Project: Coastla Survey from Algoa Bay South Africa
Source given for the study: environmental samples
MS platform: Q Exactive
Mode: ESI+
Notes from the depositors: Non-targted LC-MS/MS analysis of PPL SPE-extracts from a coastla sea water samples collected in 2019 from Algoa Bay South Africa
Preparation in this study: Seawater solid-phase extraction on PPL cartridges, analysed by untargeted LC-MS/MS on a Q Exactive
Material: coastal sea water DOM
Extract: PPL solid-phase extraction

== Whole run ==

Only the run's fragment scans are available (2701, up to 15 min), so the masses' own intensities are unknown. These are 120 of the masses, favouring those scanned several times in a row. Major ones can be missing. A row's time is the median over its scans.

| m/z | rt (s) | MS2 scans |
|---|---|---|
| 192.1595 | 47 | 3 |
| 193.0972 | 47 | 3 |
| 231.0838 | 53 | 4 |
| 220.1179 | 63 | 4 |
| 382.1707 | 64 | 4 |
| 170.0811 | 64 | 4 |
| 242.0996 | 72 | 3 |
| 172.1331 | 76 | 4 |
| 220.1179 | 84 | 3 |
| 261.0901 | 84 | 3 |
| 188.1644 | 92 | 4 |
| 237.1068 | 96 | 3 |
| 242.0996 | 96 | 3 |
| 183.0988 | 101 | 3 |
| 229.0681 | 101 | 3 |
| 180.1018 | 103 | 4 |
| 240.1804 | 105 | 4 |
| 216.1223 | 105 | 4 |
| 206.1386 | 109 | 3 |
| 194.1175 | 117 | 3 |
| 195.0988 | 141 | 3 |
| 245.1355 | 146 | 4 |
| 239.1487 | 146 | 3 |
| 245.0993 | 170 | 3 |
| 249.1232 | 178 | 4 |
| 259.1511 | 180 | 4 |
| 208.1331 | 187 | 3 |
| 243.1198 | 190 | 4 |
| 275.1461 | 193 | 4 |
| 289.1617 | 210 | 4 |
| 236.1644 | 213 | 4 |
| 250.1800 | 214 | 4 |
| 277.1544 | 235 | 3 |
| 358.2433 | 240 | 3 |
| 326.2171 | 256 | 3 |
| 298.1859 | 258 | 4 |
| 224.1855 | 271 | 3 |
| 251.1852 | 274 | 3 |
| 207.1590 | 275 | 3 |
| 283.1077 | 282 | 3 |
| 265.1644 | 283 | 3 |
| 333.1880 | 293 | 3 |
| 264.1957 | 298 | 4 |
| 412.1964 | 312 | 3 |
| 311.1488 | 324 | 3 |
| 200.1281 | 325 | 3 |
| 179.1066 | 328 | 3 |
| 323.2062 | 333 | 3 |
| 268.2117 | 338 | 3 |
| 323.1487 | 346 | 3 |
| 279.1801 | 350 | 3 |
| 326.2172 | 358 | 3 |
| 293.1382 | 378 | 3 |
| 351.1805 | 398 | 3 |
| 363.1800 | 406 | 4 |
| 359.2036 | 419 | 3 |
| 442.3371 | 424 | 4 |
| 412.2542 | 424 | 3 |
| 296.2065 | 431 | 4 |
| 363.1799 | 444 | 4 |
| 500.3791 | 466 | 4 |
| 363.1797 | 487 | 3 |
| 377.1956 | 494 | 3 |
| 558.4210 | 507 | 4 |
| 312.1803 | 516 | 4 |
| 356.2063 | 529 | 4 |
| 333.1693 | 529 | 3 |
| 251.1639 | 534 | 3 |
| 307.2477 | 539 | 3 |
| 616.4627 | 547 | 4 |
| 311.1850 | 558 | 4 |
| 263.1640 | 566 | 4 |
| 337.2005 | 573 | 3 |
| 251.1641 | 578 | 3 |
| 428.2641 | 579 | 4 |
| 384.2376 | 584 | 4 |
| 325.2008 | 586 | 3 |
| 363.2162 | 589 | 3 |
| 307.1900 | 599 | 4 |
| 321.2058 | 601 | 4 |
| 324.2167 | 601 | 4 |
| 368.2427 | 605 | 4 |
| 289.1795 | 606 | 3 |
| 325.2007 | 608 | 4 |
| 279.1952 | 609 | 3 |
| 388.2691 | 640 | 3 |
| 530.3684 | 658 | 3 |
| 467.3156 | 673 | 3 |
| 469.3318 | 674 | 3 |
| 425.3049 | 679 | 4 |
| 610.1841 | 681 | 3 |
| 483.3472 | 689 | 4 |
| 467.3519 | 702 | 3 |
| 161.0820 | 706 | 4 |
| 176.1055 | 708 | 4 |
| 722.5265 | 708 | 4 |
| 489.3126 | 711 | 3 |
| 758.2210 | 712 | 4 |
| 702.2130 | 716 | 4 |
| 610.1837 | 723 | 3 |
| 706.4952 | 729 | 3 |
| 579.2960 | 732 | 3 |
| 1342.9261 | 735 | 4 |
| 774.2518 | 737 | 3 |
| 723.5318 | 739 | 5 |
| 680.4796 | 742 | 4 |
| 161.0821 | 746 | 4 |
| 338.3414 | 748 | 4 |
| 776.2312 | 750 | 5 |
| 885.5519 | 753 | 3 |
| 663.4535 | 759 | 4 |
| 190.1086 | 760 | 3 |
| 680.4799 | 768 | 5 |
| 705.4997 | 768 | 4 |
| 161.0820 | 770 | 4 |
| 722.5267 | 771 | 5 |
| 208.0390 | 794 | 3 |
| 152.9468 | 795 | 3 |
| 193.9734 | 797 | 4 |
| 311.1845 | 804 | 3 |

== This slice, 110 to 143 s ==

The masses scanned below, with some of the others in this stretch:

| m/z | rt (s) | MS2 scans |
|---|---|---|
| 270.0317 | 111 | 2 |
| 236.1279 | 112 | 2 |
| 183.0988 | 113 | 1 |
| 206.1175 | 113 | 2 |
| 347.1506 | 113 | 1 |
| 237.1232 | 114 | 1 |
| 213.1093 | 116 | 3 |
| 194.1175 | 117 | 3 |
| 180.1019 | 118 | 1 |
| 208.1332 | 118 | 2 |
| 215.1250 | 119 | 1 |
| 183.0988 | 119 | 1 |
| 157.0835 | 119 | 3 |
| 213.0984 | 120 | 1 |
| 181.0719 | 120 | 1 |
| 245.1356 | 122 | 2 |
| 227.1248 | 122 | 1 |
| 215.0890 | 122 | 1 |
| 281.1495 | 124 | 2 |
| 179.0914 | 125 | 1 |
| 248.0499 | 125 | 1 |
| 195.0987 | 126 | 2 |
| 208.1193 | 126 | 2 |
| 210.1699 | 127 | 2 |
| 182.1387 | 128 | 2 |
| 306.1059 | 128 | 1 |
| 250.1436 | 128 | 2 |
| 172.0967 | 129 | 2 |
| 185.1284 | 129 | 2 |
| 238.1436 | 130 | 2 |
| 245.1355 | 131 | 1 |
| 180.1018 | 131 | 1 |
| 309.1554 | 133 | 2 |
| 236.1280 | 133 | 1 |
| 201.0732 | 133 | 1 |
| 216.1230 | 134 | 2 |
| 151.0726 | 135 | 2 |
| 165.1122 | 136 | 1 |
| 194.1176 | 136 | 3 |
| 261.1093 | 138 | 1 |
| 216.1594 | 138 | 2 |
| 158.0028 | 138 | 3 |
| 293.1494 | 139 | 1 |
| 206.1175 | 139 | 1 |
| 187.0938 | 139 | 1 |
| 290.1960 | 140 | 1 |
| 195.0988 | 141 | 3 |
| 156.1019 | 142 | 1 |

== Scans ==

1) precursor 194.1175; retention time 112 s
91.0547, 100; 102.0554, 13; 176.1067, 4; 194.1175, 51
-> Ion formula C11H16NO2+; adduct and structure open.
Peak formulas, by exact mass:
91.0547 = C7H7+
102.0554 = C4H8NO2+ (C7H8 lost)
176.1067 = C11H14NO+ (H2O lost)
194.1175 = C11H16NO2+ (precursor)

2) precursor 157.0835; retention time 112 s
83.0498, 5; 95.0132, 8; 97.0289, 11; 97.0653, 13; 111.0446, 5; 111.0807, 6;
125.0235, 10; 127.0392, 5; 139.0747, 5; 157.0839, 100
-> Small ions: 111.0446 C6H7O2+, 97.0289 C5H5O2+.

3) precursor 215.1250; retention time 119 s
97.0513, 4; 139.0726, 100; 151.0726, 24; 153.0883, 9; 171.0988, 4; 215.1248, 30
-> [M+H]+ of C7H14N6O2; a weak lead is 2-N,4-N-bis(methoxymethyl)-1,3,5-triazine-2,4,6-triamine, COCNc1nc(N)nc(NCOC)n1 or something close to it.

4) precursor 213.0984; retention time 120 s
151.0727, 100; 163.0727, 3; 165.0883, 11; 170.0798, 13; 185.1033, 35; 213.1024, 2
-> Ion formula C8H13N4O3+; adduct and structure open. A better scan would help confirm this.

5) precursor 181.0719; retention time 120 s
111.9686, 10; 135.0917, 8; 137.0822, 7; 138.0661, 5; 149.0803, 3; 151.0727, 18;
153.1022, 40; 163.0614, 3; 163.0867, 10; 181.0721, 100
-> C7H9N4O2+; most likely C7H8N4O2 as [M+H]+. No structure assigned.

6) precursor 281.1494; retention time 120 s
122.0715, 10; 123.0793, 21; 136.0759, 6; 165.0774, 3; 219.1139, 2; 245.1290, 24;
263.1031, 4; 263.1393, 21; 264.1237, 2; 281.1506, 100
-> Ion formula C14H21N2O4+; adduct and structure open.
Peak formulas, by exact mass:
136.0759 = C8H10NO+
245.1290 = C14H17N2O2+ (2 H2O lost)
263.1393 = C14H19N2O3+ (H2O lost)
264.1237 = C14H18NO4+ (NH3 lost)
281.1506 = C14H21N2O4+ (precursor)

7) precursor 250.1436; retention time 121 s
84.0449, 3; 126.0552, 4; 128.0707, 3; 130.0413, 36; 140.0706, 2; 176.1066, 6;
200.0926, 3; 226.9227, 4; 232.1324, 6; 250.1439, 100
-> Ion formula C14H20NO3+; adduct and structure open.
Peak formulas, by exact mass:
84.0449 = C4H6NO+
126.0552 = C6H8NO2+
128.0707 = C6H10NO2+
130.0413 = C9H6O+•
140.0706 = C7H10NO2+
176.1066 = C11H14NO+ (C3H6O2 lost)
232.1324 = C14H18NO2+ (H2O lost)
250.1439 = C14H20NO3+ (precursor)

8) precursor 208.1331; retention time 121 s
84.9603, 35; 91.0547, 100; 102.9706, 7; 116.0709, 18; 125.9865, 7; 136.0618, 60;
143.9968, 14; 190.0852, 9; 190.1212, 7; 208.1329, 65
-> Ion formula C12H18NO2+; adduct and structure open.
Peak formulas, by exact mass:
91.0547 = C7H7+
116.0709 = C5H10NO2+ (C7H8 lost)
208.1329 = C12H18NO2+ (precursor)

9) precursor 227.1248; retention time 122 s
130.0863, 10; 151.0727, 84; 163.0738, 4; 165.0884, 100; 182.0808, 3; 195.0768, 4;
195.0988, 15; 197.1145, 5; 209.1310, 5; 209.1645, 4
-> Ion formula probably C8H15N6O2+. Another ion of the same compound would help confirm this.
Peak formulas, by exact mass:
165.0884 = C6H9N6+ (C2H6O2 lost)
195.0988 = C7H11N6O+ (CH4O lost)
197.1145 = C7H13N6O+ (CH2O lost)

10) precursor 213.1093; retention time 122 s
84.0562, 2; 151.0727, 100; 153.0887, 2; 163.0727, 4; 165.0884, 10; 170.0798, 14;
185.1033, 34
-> No annotation.

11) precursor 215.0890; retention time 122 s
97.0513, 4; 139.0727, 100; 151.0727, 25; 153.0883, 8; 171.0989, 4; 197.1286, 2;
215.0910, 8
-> C8H16NaO5+; most likely C8H16O5 as [M+Na]+. No structure assigned. A better scan would help confirm this.
Peak formulas, by exact mass:
139.0727 = C6H12NaO2+ (C2H4O3 lost)
151.0727 = C7H12NaO2+ (CH2O2 + H2O lost)
153.0883 = C7H14NaO2+ (CH2O3 lost)
171.0989 = C7H16NaO3+ (CO2 lost)
215.0910 = C8H16NaO5+ (precursor)

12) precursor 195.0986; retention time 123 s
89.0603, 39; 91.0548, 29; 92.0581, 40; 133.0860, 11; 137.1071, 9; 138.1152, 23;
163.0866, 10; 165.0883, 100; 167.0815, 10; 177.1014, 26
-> Ion formula probably C9H16NaO3+. This spectrum alone may not be enough to confirm it.
Peak formulas, by exact mass:
89.0603 = C4H9O2+
91.0548 = C7H7+
165.0883 = C8H14NaO2+ (CH2O lost)

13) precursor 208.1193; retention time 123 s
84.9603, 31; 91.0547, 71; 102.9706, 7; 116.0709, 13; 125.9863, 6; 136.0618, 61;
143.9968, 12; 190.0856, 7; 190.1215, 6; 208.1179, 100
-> Small ions: 136.0618 C5H6N5+, 116.0709 C5H10NO2+. Possible markers: 136.0618 (protonated adenine).

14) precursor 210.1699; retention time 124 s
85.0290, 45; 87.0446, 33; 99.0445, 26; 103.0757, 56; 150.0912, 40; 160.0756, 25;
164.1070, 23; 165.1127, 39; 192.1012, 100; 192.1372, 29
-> Ion formula C9H24NO4+; adduct and structure open. A better scan would help confirm this.

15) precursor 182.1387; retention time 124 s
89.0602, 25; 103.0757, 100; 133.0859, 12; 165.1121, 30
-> [M+NH4]+ of C7H16O4, probably Triethylene glycol monomethyl ether, COCCOCCOCCO.
Peak formulas, by exact mass:
89.0602 = C4H9O2+
103.0757 = C5H11O2+ (*CCOCCOC)
165.1121 = C7H17O4+ (NH3 lost)
Chance of each structure for C7H16O4 [M+NH4]+:
0.80 Triethylene glycol monomethyl ether, COCCOCCOCCO
0.20 other

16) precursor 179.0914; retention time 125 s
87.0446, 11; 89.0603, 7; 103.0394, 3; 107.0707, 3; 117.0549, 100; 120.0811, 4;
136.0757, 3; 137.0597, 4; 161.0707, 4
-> C7H15O5+; most likely C7H14O5 as [M+H]+. No structure assigned.
Peak formulas, by exact mass:
87.0446 = C4H7O2+ (C3H8O3 lost)
89.0603 = C4H9O2+ (C3H6O3 lost)
117.0549 = C5H9O3+ (C2H6O2 lost)
Chance of each structure for C7H14O5 [M+H]+:
0.17 2-(2-hydroxyethoxy)ethyl 2-methoxyacetate, COCC(=O)OCCOCCO
0.83 other

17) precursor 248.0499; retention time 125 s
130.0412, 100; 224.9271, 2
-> Emtricitabine, Nc1nc(=O)n(C2CSC(CO)O2)cc1F; C8H10FN3O3S, [M+H]+. No standard was run.
Peak formulas, by exact mass:
130.0412 = C4H5FN3O+ (*n1cc(F)c(N)nc1=O)
Chance of each structure for C8H10FN3O3S [M+H]+:
0.92 Emtricitabine, Nc1nc(=O)n(C2CSC(CO)O2)cc1F
0.08 other

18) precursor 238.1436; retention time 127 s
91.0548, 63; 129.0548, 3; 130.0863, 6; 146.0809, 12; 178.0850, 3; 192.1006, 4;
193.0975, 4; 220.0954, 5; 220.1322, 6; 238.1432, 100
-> Ion formula C13H20NO3+; adduct and structure open.
Peak formulas, by exact mass:
91.0548 = C7H7+
129.0548 = C6H9O3+
130.0863 = C6H12NO2+
146.0809 = C6H12NO3+ (C7H8 lost)
238.1432 = C13H20NO3+ (precursor)

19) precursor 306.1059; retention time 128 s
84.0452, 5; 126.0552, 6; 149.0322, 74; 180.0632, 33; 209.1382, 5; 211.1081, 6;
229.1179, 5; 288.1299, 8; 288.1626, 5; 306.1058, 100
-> C12H17N3NaO5+; most likely C12H17N3O5 as [M+Na]+. No structure assigned.
Peak formulas, by exact mass:
84.0452 = C4H6NO+
126.0552 = C6H8NO2+
149.0322 = C5H6N2NaO2+
180.0632 = C7H11NNaO3+
211.1081 = C10H15N2O3+ (C2H2NNaO2 lost)
229.1179 = C10H17N2O4+ (C2NNaO lost)
306.1058 = C12H17N3NaO5+ (precursor)

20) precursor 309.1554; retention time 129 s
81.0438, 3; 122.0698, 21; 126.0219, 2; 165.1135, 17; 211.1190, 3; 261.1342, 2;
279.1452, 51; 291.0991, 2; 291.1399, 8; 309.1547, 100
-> Ion formula probably C14H21N4O4+. A better scan would help confirm this.
Peak formulas, by exact mass:
81.0438 = C4H5N2+
165.1135 = C8H13N4+
211.1190 = C9H15N4O2+ (C5H6O2 lost)
279.1452 = C13H19N4O3+ (CH2O lost)
309.1547 = C14H21N4O4+ (precursor)

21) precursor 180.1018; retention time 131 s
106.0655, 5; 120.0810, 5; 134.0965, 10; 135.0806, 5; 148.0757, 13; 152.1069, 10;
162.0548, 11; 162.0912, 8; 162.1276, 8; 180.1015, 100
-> C10H14NO2+; most likely C10H13NO2 as [M+H]+. No structure assigned.
Peak formulas, by exact mass:
106.0655 = C7H8N+ (C3H6O2 lost)
120.0810 = C8H10N+ (C2H4O2 lost)
134.0965 = C9H12N+ (CH2O2 lost)
135.0806 = C9H11O+ (CH3NO lost)
148.0757 = C9H10NO+ (CH4O lost)
152.1069 = C9H14NO+ (CO lost)
162.0912 = C10H12NO+ (H2O lost)
180.1015 = C10H14NO2+ (precursor)

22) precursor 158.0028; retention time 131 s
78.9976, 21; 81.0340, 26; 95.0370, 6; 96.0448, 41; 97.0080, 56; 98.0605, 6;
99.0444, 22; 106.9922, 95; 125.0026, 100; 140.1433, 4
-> No confident match or formula.

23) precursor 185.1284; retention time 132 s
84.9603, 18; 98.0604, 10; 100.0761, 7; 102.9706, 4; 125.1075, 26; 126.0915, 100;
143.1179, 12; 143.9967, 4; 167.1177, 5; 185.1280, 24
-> Ion formula probably C9H17N2O2+.
Peak formulas, by exact mass:
98.0604 = C5H8NO+ (C4H9NO lost)
100.0761 = C5H10NO+ (C4H7NO lost)
125.1075 = C7H13N2+ (C2H4O2 lost)
126.0915 = C7H12NO+ (C2H5NO lost)
143.1179 = C7H15N2O+ (C2H2O lost)
167.1177 = C9H15N2O+ (H2O lost)
185.1280 = C9H17N2O2+ (precursor)

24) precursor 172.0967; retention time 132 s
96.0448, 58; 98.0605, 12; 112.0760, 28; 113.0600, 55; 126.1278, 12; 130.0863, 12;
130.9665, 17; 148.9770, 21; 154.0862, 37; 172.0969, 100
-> Ion formula C8H14NO3+; adduct and structure open.
Peak formulas, by exact mass:
96.0448 = C5H6NO+ (C3H8O2 lost)
98.0605 = C5H8NO+ (C3H6O2 lost)
112.0760 = C6H10NO+ (C2H4O2 lost)
113.0600 = C6H9O2+ (C2H5NO lost)
130.0863 = C6H12NO2+ (C2H2O lost)
154.0862 = C8H12NO2+ (H2O lost)
172.0969 = C8H14NO3+ (precursor)

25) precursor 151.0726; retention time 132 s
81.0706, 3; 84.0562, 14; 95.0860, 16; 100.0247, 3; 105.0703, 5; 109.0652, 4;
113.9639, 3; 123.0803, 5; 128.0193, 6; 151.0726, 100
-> Ion formula probably C5H7N6+. May be an in-source fragment.

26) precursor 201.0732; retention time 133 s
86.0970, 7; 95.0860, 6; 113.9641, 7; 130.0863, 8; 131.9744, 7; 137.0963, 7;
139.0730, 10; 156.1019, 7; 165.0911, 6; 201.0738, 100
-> Unassigned.

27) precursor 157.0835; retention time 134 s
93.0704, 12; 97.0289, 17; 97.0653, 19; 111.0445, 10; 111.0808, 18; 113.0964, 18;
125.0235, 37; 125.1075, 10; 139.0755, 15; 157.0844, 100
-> Small ions: 111.0445 C6H7O2+, 97.0289 C5H5O2+.

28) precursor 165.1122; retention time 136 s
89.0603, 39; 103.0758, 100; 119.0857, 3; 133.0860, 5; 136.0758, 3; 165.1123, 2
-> [M+H]+ of C7H16O4, probably Triethylene glycol monomethyl ether, COCCOCCOCCO.
Peak formulas, by exact mass:
89.0603 = C4H9O2+ (C3H8O2 lost)
103.0758 = C5H11O2+ (*CCOCCOC)
165.1123 = C7H17O4+ (precursor)
Chance of each structure for C7H16O4 [M+H]+:
0.74 Triethylene glycol monomethyl ether, COCCOCCOCCO
0.26 other

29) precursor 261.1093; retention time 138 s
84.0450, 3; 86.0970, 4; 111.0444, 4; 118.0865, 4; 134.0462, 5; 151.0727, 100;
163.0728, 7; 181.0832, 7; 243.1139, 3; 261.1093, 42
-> Level 4: C11H13N6O2+.
Peak formulas, by exact mass:
111.0444 = C6H7O2+
134.0462 = C5H4N5+
163.0728 = C6H7N6+ (C5H6O2 lost)
181.0832 = C6H9N6O+ (C5H4O lost)
261.1093 = C11H13N6O2+ (precursor)

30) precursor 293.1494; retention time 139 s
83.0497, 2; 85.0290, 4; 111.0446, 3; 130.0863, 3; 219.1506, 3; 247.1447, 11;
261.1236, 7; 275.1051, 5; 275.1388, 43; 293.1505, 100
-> Ion formula C15H21N2O4+; adduct and structure open.
Peak formulas, by exact mass:
83.0497 = C5H7O+
85.0290 = C4H5O2+
111.0446 = C6H7O2+
130.0863 = C6H12NO2+
247.1447 = C14H19N2O2+ (CH2O2 lost)
261.1236 = C14H17N2O3+ (CH4O lost)
275.1388 = C15H19N2O3+ (H2O lost)
293.1505 = C15H21N2O4+ (precursor)

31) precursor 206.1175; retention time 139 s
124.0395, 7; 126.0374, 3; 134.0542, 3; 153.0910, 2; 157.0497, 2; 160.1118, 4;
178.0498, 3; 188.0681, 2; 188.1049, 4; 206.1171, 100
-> C12H16NO2+; most likely C12H15NO2 as [M+H]+. No structure assigned.
Peak formulas, by exact mass:
124.0395 = C6H6NO2+ (C6H10 lost)
153.0910 = C9H13O2+ (C3H3N lost)
160.1118 = C11H14N+ (CH2O2 lost)
206.1171 = C12H16NO2+ (precursor)

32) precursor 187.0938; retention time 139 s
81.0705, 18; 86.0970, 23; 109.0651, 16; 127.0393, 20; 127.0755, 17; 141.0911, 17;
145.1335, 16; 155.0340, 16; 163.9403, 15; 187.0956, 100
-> Elutes with scan 28, and together they fit one molecule, C7H16O4, as [M+H]+ there and [M+Na]+ here. From this scan alone: Small ions: 127.0393 C6H7O3+.

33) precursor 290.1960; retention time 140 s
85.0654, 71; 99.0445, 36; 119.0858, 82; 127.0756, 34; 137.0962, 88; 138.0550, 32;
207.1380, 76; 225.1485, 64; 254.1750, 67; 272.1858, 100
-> Ion formula C14H28NO5+; adduct and structure open.
Peak formulas, by exact mass:
85.0654 = C5H9O+
99.0445 = C5H7O2+
119.0858 = C9H11+
127.0756 = C7H11O2+
137.0962 = C9H13O+
138.0550 = C7H8NO2+
207.1380 = C13H19O2+
225.1485 = C13H21O3+
254.1750 = C14H24NO3+ (2 H2O lost)
272.1858 = C14H26NO4+ (H2O lost)

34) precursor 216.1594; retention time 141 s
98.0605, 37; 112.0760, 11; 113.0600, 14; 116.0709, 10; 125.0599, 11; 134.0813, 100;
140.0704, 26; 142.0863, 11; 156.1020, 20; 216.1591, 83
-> C11H22NO3+; most likely C11H21NO3 as [M+H]+. No structure assigned.
Peak formulas, by exact mass:
98.0605 = C5H8NO+
112.0760 = C6H10NO+
113.0600 = C6H9O2+
116.0709 = C5H10NO2+
134.0813 = C5H12NO3+ (C6H10 lost)
142.0863 = C7H12NO2+ (C4H10O lost)
156.1020 = C8H14NO2+ (C3H8O lost)
216.1591 = C11H22NO3+ (precursor)

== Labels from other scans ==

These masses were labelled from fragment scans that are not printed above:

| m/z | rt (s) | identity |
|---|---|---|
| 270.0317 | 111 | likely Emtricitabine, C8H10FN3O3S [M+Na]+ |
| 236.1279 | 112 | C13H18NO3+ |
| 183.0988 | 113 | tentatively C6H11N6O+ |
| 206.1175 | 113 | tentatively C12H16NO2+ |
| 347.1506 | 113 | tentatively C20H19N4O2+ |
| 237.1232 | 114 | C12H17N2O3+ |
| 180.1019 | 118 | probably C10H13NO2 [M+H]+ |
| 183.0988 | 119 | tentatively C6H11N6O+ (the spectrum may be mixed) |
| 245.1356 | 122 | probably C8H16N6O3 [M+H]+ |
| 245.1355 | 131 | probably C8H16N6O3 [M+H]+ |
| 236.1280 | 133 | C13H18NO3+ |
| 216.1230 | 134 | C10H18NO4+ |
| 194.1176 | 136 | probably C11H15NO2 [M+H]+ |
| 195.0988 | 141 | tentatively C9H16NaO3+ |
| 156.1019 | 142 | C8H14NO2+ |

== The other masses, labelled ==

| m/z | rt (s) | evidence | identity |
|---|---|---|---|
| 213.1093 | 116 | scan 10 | unassigned |
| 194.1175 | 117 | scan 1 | C11H16NO2+ |
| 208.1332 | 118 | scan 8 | C12H18NO2+ |
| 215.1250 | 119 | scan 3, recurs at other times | tentatively 2-N,4-N-bis(methoxymethyl)-1,3,5-triazine-2,4,6-triamine or an isomer, C7H14N6O2 [M+H]+, usually a lab contaminant (perhaps background, or a peak's tail) |
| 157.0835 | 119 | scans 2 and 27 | unassigned |
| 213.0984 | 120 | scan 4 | probably C8H13N4O3+ |
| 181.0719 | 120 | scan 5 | probably C7H8N4O2 [M+H]+ |
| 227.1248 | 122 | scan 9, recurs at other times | tentatively C8H15N6O2+ (perhaps background, or a peak's tail) |
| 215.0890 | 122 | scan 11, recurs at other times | probably C8H16O5 [M+Na]+ (perhaps background, or a peak's tail) |
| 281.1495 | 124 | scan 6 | C14H21N2O4+ |
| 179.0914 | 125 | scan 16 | probably C7H14O5 [M+H]+ |
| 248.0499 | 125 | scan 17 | Emtricitabine, C8H10FN3O3S [M+H]+ |
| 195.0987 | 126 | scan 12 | tentatively C9H16NaO3+ |
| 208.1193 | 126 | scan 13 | unassigned |
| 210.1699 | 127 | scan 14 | probably C9H24NO4+ |
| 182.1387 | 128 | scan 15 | likely Triethylene glycol monomethyl ether, C7H16O4 [M+NH4]+, usually a lab contaminant |
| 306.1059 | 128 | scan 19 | probably C12H17N3O5 [M+Na]+ |
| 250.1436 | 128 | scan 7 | C14H20NO3+ |
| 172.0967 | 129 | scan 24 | C8H14NO3+ |
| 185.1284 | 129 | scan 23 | tentatively C9H17N2O2+ |
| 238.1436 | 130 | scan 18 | C13H20NO3+ |
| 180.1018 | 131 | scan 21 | probably C10H13NO2 [M+H]+ |
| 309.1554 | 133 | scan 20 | tentatively C14H21N4O4+ |
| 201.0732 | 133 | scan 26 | unassigned |
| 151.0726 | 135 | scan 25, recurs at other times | tentatively C5H7N6+ (perhaps background, or a peak's tail) |
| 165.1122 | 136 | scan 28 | likely Triethylene glycol monomethyl ether, C7H16O4 [M+H]+, usually a lab contaminant |
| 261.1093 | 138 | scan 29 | C11H13N6O2+ |
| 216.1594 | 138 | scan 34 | probably C11H21NO3 [M+H]+ |
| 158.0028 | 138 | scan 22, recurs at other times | unassigned (perhaps background, or a peak's tail) |
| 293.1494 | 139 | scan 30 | C15H21N2O4+ |
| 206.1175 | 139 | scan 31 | probably C12H15NO2 [M+H]+ |
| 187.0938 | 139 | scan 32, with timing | probably [M+Na]+ of the molecule that gives 165.1122 (likely Triethylene glycol monomethyl ether), usually a lab contaminant |
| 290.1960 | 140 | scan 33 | C14H28NO5+ |

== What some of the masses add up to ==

- At 136 s, 2 masses probably come from one molecule, likely Triethylene glycol monomethyl ether (C7H16O4), usually a lab contaminant: 165.1122 [M+H]+ and 187.0938 [M+Na]+.